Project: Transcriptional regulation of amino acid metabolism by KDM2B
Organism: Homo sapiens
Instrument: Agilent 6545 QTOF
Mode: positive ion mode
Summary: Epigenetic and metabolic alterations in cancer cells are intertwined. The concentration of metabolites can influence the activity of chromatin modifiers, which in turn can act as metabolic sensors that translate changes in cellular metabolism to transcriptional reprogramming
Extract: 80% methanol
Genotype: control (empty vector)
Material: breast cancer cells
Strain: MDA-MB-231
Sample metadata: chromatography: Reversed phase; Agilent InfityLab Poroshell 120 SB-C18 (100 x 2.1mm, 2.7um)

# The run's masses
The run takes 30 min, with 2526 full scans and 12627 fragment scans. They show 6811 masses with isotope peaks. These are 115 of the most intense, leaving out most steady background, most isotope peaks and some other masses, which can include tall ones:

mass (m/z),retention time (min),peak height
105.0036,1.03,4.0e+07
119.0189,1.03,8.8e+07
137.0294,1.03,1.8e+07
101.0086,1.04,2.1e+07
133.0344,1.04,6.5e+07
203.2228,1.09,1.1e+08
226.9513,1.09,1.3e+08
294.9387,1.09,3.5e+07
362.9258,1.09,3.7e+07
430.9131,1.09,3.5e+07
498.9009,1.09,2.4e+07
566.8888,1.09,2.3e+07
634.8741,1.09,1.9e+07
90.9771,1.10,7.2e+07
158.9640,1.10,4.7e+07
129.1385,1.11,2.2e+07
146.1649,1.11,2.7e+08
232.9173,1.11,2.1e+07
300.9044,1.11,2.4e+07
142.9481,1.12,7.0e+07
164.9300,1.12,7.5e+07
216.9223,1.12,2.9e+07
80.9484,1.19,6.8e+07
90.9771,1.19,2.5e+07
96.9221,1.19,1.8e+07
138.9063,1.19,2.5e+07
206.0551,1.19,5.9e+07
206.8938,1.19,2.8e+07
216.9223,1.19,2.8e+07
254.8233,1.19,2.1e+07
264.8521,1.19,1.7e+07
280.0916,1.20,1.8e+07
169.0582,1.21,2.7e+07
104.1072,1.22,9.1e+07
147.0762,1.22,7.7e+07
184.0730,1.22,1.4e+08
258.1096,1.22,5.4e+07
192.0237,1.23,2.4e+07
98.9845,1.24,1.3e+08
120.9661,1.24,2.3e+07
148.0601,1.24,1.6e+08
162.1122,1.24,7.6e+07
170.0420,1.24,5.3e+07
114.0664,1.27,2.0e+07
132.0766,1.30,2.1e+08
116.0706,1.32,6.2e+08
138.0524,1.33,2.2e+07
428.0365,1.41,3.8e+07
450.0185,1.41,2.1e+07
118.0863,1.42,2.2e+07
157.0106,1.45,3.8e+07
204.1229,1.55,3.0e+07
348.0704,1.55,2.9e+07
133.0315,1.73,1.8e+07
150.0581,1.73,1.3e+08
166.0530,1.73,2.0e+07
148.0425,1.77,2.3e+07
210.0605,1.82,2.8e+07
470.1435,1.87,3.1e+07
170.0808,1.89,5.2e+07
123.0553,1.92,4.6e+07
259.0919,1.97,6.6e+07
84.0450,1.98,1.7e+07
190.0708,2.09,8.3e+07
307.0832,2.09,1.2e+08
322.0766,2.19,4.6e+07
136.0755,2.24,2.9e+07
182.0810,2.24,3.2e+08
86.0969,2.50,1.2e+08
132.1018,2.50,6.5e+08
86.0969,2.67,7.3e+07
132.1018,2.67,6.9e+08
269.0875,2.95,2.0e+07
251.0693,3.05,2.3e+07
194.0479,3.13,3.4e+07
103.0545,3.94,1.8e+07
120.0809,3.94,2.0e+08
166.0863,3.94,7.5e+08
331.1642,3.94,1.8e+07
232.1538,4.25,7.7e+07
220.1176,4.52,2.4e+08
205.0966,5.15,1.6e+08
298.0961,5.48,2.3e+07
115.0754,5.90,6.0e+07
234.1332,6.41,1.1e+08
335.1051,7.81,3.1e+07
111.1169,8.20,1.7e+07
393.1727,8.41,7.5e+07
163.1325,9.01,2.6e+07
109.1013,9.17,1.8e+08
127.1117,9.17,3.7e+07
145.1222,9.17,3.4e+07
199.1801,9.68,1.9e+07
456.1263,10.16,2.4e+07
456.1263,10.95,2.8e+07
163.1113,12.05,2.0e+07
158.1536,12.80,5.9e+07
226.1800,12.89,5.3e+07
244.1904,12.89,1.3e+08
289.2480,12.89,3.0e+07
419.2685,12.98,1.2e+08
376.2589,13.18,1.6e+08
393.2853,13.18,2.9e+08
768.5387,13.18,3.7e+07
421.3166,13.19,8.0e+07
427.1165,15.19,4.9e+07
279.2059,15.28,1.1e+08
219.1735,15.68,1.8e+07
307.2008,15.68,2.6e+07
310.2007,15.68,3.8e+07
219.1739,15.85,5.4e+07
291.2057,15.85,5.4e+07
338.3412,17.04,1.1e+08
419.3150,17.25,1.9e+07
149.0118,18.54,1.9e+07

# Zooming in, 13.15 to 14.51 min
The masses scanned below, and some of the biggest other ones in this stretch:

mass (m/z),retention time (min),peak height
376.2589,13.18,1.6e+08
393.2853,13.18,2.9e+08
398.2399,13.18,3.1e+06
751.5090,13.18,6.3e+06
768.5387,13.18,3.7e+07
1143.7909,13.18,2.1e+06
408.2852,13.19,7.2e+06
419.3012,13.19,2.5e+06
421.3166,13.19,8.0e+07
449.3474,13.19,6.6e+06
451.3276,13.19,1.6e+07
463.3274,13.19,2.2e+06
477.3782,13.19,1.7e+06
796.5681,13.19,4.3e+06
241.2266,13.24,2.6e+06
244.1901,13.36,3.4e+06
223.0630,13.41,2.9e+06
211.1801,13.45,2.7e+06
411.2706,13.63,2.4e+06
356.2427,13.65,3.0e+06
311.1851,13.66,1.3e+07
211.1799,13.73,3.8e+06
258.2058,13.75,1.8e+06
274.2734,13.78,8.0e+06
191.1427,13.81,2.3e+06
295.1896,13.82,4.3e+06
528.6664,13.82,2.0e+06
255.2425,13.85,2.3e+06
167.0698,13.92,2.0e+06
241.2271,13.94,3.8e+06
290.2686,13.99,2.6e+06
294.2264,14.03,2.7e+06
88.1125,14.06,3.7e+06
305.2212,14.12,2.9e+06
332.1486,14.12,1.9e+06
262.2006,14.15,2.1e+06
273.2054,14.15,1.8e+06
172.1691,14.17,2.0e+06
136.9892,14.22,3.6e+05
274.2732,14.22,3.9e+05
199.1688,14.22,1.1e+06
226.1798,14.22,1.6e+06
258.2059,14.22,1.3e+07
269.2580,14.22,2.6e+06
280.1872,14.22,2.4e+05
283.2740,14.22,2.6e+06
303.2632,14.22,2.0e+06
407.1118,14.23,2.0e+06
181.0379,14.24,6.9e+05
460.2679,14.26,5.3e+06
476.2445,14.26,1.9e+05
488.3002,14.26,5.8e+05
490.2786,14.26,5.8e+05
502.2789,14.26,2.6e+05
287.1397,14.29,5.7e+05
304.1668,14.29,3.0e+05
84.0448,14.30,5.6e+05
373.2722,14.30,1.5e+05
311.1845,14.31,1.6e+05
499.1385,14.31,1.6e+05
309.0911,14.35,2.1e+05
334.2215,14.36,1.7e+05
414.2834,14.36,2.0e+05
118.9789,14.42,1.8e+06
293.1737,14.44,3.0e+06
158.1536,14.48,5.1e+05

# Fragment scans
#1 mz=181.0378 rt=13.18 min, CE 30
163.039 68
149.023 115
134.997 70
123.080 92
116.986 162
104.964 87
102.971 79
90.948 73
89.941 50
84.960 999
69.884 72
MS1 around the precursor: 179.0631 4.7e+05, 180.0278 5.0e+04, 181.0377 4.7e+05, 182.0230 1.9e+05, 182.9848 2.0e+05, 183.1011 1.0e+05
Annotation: Reads as metal adduct ion.

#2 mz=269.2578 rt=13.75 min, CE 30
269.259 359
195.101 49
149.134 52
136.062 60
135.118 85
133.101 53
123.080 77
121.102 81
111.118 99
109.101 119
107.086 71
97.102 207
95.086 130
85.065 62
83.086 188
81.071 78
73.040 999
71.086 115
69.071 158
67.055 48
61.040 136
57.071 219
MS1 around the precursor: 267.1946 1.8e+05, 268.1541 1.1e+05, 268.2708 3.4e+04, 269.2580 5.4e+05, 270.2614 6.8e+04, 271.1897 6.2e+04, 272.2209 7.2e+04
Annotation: C16H33N2O+; most likely C16H32N2O as [M+H]+. No structure assigned.
Peak formulas, by exact mass:
  57.071 C4H9+
  67.055 C5H7+
  69.071 C5H9+
  71.086 C5H11+
  73.040 C2H5N2O+
  81.071 C6H9+
  83.086 C6H11+
  85.065 C5H9O+
  95.086 C7H11+
  97.102 C7H13+
  107.086 C8H11+
  109.101 C8H13+
  111.118 C8H15+
  121.102 C9H13+
  123.080 C8H11O+
  133.101 C10H13+
  135.118 C10H15+
  269.259 C16H33N2O+ precursor

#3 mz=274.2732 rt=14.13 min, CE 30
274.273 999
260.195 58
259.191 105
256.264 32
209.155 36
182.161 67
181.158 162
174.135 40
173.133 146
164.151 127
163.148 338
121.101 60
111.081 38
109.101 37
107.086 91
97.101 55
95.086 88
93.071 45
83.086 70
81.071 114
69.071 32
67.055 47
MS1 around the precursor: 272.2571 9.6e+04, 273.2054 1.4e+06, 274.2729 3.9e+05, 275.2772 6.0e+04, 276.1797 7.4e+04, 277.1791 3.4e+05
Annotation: By mass alone: 69.071 C5H9+.

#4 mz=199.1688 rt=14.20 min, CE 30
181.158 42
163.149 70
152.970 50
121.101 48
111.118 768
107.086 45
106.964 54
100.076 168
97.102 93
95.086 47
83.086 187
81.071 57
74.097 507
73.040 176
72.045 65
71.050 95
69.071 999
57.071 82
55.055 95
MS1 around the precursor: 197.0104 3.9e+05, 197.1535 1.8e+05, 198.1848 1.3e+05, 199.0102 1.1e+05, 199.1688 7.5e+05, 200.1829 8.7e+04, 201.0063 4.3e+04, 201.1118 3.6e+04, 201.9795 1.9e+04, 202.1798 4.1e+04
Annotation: C12H23O2+; most likely C12H22O2 as [M+H]+. No structure assigned.
Peak formulas, by exact mass:
  55.055 C4H7+
  57.071 C4H9+
  69.071 C5H9+
  71.050 C4H7O+
  81.071 C6H9+
  83.086 C6H11+
  95.086 C7H11+
  97.102 C7H13+
  107.086 C8H11+
  111.118 C8H15+
  121.101 C9H13+
  163.149 C12H19+

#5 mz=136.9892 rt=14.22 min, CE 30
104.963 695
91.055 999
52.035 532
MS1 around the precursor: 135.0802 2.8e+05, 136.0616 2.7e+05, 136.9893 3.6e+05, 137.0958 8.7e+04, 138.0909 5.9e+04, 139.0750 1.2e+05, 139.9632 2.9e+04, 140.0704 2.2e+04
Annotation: Probably not a sample metabolite as such: iron adduct ion, FeC2H9O3+. This scan alone may not settle the call.

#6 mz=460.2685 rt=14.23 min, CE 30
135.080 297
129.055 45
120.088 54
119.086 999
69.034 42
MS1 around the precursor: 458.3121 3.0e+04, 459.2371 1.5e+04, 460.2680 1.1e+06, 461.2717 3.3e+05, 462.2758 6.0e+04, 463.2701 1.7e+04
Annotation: By mass alone: 119.086 C9H11+. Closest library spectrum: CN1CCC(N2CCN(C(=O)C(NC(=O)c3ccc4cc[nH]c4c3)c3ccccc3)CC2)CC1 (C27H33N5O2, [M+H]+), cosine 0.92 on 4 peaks; too weak to name it.

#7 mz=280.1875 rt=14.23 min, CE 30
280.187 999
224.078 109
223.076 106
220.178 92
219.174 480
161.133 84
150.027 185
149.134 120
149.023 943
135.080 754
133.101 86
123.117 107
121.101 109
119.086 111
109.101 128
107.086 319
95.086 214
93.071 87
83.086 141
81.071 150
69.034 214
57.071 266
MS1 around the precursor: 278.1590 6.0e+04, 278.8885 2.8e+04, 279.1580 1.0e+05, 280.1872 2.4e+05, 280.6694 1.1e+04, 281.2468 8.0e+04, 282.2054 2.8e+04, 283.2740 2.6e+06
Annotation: By mass alone: 109.101 C8H13+, 95.086 C7H11+, 83.086 C6H11+, 81.071 C6H9+, 69.034 C4H5O+.

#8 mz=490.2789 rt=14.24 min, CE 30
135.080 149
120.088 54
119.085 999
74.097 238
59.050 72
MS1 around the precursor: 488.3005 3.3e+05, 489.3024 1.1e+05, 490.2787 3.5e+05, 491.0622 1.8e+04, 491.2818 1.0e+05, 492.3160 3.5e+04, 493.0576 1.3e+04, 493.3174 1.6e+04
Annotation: Tentative composition C27H40NO7+.
Peak formulas, by exact mass:
  59.050 C3H7O+
  119.085 C9H11+
  135.080 C9H11O+

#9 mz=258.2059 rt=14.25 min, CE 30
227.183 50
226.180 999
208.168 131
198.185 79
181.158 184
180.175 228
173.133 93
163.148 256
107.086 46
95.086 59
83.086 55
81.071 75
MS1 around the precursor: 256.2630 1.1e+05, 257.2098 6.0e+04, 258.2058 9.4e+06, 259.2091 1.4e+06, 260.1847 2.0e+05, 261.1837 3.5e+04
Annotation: C14H28NO3+; most likely C14H27NO3 as [M+H]+. No structure assigned.

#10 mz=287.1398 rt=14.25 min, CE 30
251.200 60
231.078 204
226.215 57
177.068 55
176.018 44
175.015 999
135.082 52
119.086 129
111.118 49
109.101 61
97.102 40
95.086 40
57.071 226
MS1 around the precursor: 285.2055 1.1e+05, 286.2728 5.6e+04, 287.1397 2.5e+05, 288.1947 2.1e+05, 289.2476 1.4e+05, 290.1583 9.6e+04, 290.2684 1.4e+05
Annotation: Tentative composition C14H24O4P+. Another ion of the same compound would help confirm this.

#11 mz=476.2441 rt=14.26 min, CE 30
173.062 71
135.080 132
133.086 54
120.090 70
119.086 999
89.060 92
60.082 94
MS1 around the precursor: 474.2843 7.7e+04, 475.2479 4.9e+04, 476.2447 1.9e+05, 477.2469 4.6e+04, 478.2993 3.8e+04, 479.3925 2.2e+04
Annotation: By mass alone: 133.086 C6H13O3+, 119.086 C9H11+, 89.060 C4H9O2+.

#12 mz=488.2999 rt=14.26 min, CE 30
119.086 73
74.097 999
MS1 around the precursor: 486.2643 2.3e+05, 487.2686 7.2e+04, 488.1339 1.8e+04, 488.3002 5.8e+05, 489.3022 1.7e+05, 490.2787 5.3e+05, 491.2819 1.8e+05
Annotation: Tentative composition C28H42NO6+. This scan alone may not settle the call.
Peak formulas, by exact mass:
  74.097 C4H12N+
  119.086 C9H11+

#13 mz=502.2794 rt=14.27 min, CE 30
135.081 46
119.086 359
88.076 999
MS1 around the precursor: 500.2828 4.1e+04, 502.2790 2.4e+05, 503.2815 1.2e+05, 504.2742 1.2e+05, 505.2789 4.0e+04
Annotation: Candidate ion formulas, none certain: C28H40NO7+, score 0.51. Assuming C28H40NO7+: assigned product ions: 135.081 C9H11O+, 119.086 C9H11+.

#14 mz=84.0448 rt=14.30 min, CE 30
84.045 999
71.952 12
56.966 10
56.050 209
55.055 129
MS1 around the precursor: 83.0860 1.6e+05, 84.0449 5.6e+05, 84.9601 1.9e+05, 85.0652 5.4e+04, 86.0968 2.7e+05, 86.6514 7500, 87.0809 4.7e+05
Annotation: Losses from the precursor: CO to 56.050. By mass alone: 56.050 C3H6N+.

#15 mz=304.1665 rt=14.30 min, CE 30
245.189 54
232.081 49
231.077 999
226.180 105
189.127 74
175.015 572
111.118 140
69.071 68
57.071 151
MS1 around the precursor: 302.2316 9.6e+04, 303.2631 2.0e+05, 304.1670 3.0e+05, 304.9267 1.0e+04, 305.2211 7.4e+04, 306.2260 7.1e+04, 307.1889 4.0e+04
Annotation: Composition C14H27NO4P+; not identified further. Another ion of the same compound would help confirm this.

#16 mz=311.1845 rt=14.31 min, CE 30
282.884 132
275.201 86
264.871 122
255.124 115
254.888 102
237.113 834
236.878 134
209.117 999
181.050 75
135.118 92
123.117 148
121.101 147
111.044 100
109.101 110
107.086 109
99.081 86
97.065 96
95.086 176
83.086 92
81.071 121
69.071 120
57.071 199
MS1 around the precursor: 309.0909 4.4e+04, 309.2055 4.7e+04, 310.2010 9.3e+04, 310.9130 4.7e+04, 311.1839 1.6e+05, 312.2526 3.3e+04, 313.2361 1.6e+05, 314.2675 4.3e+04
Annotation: Tentative composition C17H27O5+.
Peak formulas, by exact mass:
  57.071 C4H9+
  69.071 C5H9+
  81.071 C6H9+
  83.086 C6H11+
  95.086 C7H11+
  97.065 C6H9O+
  99.081 C6H11O+
  107.086 C8H11+
  109.101 C8H13+
  111.044 C6H7O2+
  121.101 C9H13+
  123.117 C9H15+
  135.118 C10H15+
  181.050 C9H9O4+
  209.117 C12H17O3+
  237.113 C13H17O4+
  255.124 C13H19O5+

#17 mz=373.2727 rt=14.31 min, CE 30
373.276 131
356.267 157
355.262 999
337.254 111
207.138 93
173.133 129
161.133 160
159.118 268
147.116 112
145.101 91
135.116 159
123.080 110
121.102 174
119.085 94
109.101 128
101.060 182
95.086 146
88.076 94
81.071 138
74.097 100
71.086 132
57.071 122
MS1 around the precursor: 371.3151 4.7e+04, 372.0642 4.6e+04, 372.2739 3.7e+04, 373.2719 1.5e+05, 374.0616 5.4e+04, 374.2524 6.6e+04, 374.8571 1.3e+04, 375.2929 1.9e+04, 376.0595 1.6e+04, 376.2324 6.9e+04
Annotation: Composition C24H37O3+; not identified further. Class: Steroids and steroid derivatives.
Chance of each structure:
  Muricholic acid, CC(CCC(=O)O)C1CCC2C3C(O)C(O)C4CC(O)CCC4(C)C3CCC12C as [M+H-2H2O]+ (0.07)
  3a,7k-chenodeoxy-cholic-acid, CC(CCC(=O)O)C1CCC2C3C(=O)CC4CC(O)CCC4(C)C3CCC12C as [M+H-H2O]+ (0.06)
  other (0.87)
Peak formulas, by exact mass:
  57.071 C4H9+
  71.086 C5H11+
  81.071 C6H9+
  95.086 C7H11+
  101.060 C5H9O2+
  109.101 C8H13+
  119.085 C9H11+
  121.102 C9H13+
  123.080 C8H11O+
  145.101 C11H13+
  159.118 C12H15+
  161.133 C12H17+
  173.133 C13H17+
  207.138 C13H19O2+
  337.254 C24H33O+
  373.276 C24H37O3+ precursor

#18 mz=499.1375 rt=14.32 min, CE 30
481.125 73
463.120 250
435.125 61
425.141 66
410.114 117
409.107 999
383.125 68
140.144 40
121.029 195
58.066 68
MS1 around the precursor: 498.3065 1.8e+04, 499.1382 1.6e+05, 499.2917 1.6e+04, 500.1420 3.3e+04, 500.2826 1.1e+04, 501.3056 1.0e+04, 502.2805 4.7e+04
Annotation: Losses from the precursor: 2 H2O to 463.120. By mass alone: 58.066 C3H8N+.

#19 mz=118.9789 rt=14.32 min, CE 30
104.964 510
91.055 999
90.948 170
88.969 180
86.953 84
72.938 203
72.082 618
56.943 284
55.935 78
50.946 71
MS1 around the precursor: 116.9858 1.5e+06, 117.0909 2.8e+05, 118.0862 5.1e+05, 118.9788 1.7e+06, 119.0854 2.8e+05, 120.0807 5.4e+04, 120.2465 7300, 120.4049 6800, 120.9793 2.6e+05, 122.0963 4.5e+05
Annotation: Reads as inorganic or metal-containing ion. This scan alone may not settle the call.

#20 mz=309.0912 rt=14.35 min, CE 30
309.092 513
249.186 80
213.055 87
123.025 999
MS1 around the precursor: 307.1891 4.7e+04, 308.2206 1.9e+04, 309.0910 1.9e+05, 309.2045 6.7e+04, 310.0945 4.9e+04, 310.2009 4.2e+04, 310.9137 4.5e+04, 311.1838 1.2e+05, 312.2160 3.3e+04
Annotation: C19H14FO3+; most likely C19H13FO3 as [M+H]+. No structure assigned.
Chance of each structure for C19H13FO3 [M+H]+:
  (4-fluorophenyl)-[4-(4-hydroxyphenoxy)phenyl]methanone, O=C(c1ccc(F)cc1)c1ccc(Oc2ccc(O)cc2)cc1 (0.13)
  other (0.87)
Peak formulas, by exact mass:
  123.025 C7H4FO+
  213.055 C13H9O3+
  309.092 C19H14FO3+ precursor

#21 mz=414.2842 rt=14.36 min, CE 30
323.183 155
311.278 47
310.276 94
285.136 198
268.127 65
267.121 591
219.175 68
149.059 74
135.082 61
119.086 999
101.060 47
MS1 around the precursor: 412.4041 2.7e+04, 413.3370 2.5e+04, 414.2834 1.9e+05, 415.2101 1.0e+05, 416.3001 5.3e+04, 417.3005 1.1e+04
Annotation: Tentatively CC(C)(C)c1cc(CCC(=O)OCC(CO)(CO)CO)cc(C(C)(C)C)c1O (C22H36O6, [M+NH4]+).
Chance of each structure for C22H36O6 [M+NH4]+:
  CC(C)(C)c1cc(CCC(=O)OCC(CO)(CO)CO)cc(C(C)(C)C)c1O (0.62)
  other (0.38)
Peak formulas, by exact mass:
  101.060 C5H9O2+
  119.086 C9H11+
  135.082 C9H11O+
  149.059 C9H9O2+
  219.175 C15H23O+
  310.276 C19H36NO2+

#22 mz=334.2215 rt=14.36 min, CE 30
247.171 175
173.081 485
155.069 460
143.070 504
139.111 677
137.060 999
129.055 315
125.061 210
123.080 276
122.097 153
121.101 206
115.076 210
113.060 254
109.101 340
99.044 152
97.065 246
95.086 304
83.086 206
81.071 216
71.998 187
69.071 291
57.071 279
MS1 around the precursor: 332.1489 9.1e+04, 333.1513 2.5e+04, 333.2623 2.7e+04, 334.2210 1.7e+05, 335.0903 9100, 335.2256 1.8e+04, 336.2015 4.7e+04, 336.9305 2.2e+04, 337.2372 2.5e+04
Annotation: C16H32NO6+; most likely C16H28O6 as [M+NH4]+. No structure assigned.
Peak formulas, by exact mass:
  57.071 C4H9+
  69.071 C5H9+
  81.071 C6H9+
  83.086 C6H11+
  95.086 C7H11+
  97.065 C6H9O+
  99.044 C5H7O2+
  109.101 C8H13+
  113.060 C6H9O2+
  115.076 C6H11O2+
  121.101 C9H13+
  123.080 C8H11O+
  125.061 C7H9O2+
  129.055 C6H9O3+
  137.060 C8H9O2+
  139.111 C9H15O+
  143.070 C7H11O3+
  173.081 C8H13O4+

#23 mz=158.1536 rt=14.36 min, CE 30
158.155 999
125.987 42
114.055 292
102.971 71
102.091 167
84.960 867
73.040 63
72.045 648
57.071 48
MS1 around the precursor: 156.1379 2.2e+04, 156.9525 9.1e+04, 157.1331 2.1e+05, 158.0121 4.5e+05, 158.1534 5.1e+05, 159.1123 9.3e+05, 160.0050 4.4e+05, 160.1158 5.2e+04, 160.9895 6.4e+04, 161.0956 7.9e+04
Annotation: C9H20NO+; most likely C9H19NO as [M+H]+. No structure assigned.

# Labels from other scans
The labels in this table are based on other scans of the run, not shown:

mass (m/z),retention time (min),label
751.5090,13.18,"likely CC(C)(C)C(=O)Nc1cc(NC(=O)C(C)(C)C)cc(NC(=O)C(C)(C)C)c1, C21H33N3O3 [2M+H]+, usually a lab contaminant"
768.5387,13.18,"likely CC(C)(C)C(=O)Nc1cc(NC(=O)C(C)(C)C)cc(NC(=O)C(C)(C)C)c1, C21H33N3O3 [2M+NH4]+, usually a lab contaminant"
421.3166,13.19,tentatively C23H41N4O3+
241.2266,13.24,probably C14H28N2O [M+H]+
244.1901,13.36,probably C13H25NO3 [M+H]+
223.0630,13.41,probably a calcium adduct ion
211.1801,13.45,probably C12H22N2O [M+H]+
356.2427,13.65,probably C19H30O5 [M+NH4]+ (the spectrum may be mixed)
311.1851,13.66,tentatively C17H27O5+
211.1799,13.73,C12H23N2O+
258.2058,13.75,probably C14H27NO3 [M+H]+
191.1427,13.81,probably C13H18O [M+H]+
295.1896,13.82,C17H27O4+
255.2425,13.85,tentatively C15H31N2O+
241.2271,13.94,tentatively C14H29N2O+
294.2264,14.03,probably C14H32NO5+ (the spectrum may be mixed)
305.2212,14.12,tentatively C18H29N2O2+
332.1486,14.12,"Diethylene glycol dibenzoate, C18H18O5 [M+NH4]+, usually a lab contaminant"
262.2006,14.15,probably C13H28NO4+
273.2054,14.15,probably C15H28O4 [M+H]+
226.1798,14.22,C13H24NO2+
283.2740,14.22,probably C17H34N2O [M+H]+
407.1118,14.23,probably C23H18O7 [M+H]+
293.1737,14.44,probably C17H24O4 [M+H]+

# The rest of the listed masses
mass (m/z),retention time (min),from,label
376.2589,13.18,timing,"probably [M+H]+ of the molecule that gives 768.5387 (C21H33N3O3), usually a lab contaminant"
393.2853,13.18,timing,"probably [M+NH4]+ of the molecule that gives 768.5387 (C21H33N3O3), usually a lab contaminant"
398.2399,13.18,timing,"probably [M+Na]+ of the molecule that gives 751.5090 (C21H33N3O3), usually a lab contaminant"
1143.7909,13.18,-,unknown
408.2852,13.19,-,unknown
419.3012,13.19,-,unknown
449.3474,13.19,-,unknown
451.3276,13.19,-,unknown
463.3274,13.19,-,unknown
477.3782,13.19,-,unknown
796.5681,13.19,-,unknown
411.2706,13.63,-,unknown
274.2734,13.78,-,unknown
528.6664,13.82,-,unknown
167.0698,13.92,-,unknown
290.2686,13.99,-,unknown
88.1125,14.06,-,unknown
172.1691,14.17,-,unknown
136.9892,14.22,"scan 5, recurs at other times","probably an iron adduct ion (perhaps background, or a peak's tail)"
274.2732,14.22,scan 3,unknown
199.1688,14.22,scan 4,probably C12H22O2 [M+H]+
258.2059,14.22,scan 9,probably C14H27NO3 [M+H]+
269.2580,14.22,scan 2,probably C16H32N2O [M+H]+
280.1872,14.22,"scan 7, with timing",probably [M+Na]+ of the molecule that gives 258.2059 (C14H27NO3)
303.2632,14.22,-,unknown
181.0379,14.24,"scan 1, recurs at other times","probably a metal adduct ion (perhaps background, or a peak's tail)"
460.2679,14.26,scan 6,unknown
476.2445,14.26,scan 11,unknown
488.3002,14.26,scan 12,tentatively C28H42NO6+
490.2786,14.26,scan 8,tentatively C27H40NO7+
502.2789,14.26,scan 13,unknown
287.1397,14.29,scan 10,tentatively C14H24O4P+
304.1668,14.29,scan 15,probably C14H27NO4P+
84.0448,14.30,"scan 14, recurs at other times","unknown (perhaps background, or a peak's tail)"
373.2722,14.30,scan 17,C24H37O3+
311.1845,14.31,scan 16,tentatively C17H27O5+
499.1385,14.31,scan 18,unknown
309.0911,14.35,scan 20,probably C19H13FO3 [M+H]+
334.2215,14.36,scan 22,probably C16H28O6 [M+NH4]+
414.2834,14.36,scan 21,"tentatively CC(C)(C)c1cc(CCC(=O)OCC(CO)(CO)CO)cc(C(C)(C)C)c1O, C22H36O6 [M+NH4]+, usually a lab contaminant"
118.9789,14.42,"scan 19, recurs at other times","probably an inorganic or metal-containing ion (perhaps background, or a peak's tail)"
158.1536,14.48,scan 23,probably C9H19NO [M+H]+

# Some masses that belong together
- At 13.18 min, 3 masses probably come from one molecule, likely CC(C)(C)C(=O)Nc1cc(NC(=O)C(C)(C)C)cc(NC(=O)C(C)(C)C)c1 (C21H33N3O3), usually a lab contaminant: 768.5387 [2M+NH4]+, 376.2589 [M+H]+ and 393.2853 [M+NH4]+.
- At 13.18 min, 2 masses probably come from one molecule, likely CC(C)(C)C(=O)Nc1cc(NC(=O)C(C)(C)C)cc(NC(=O)C(C)(C)C)c1 (C21H33N3O3), usually a lab contaminant: 751.5090 [2M+H]+ and 398.2399 [M+Na]+.
- At 14.22 min, 2 masses probably come from one molecule, C14H27NO3: 258.2059 [M+H]+ and 280.1872 [M+Na]+.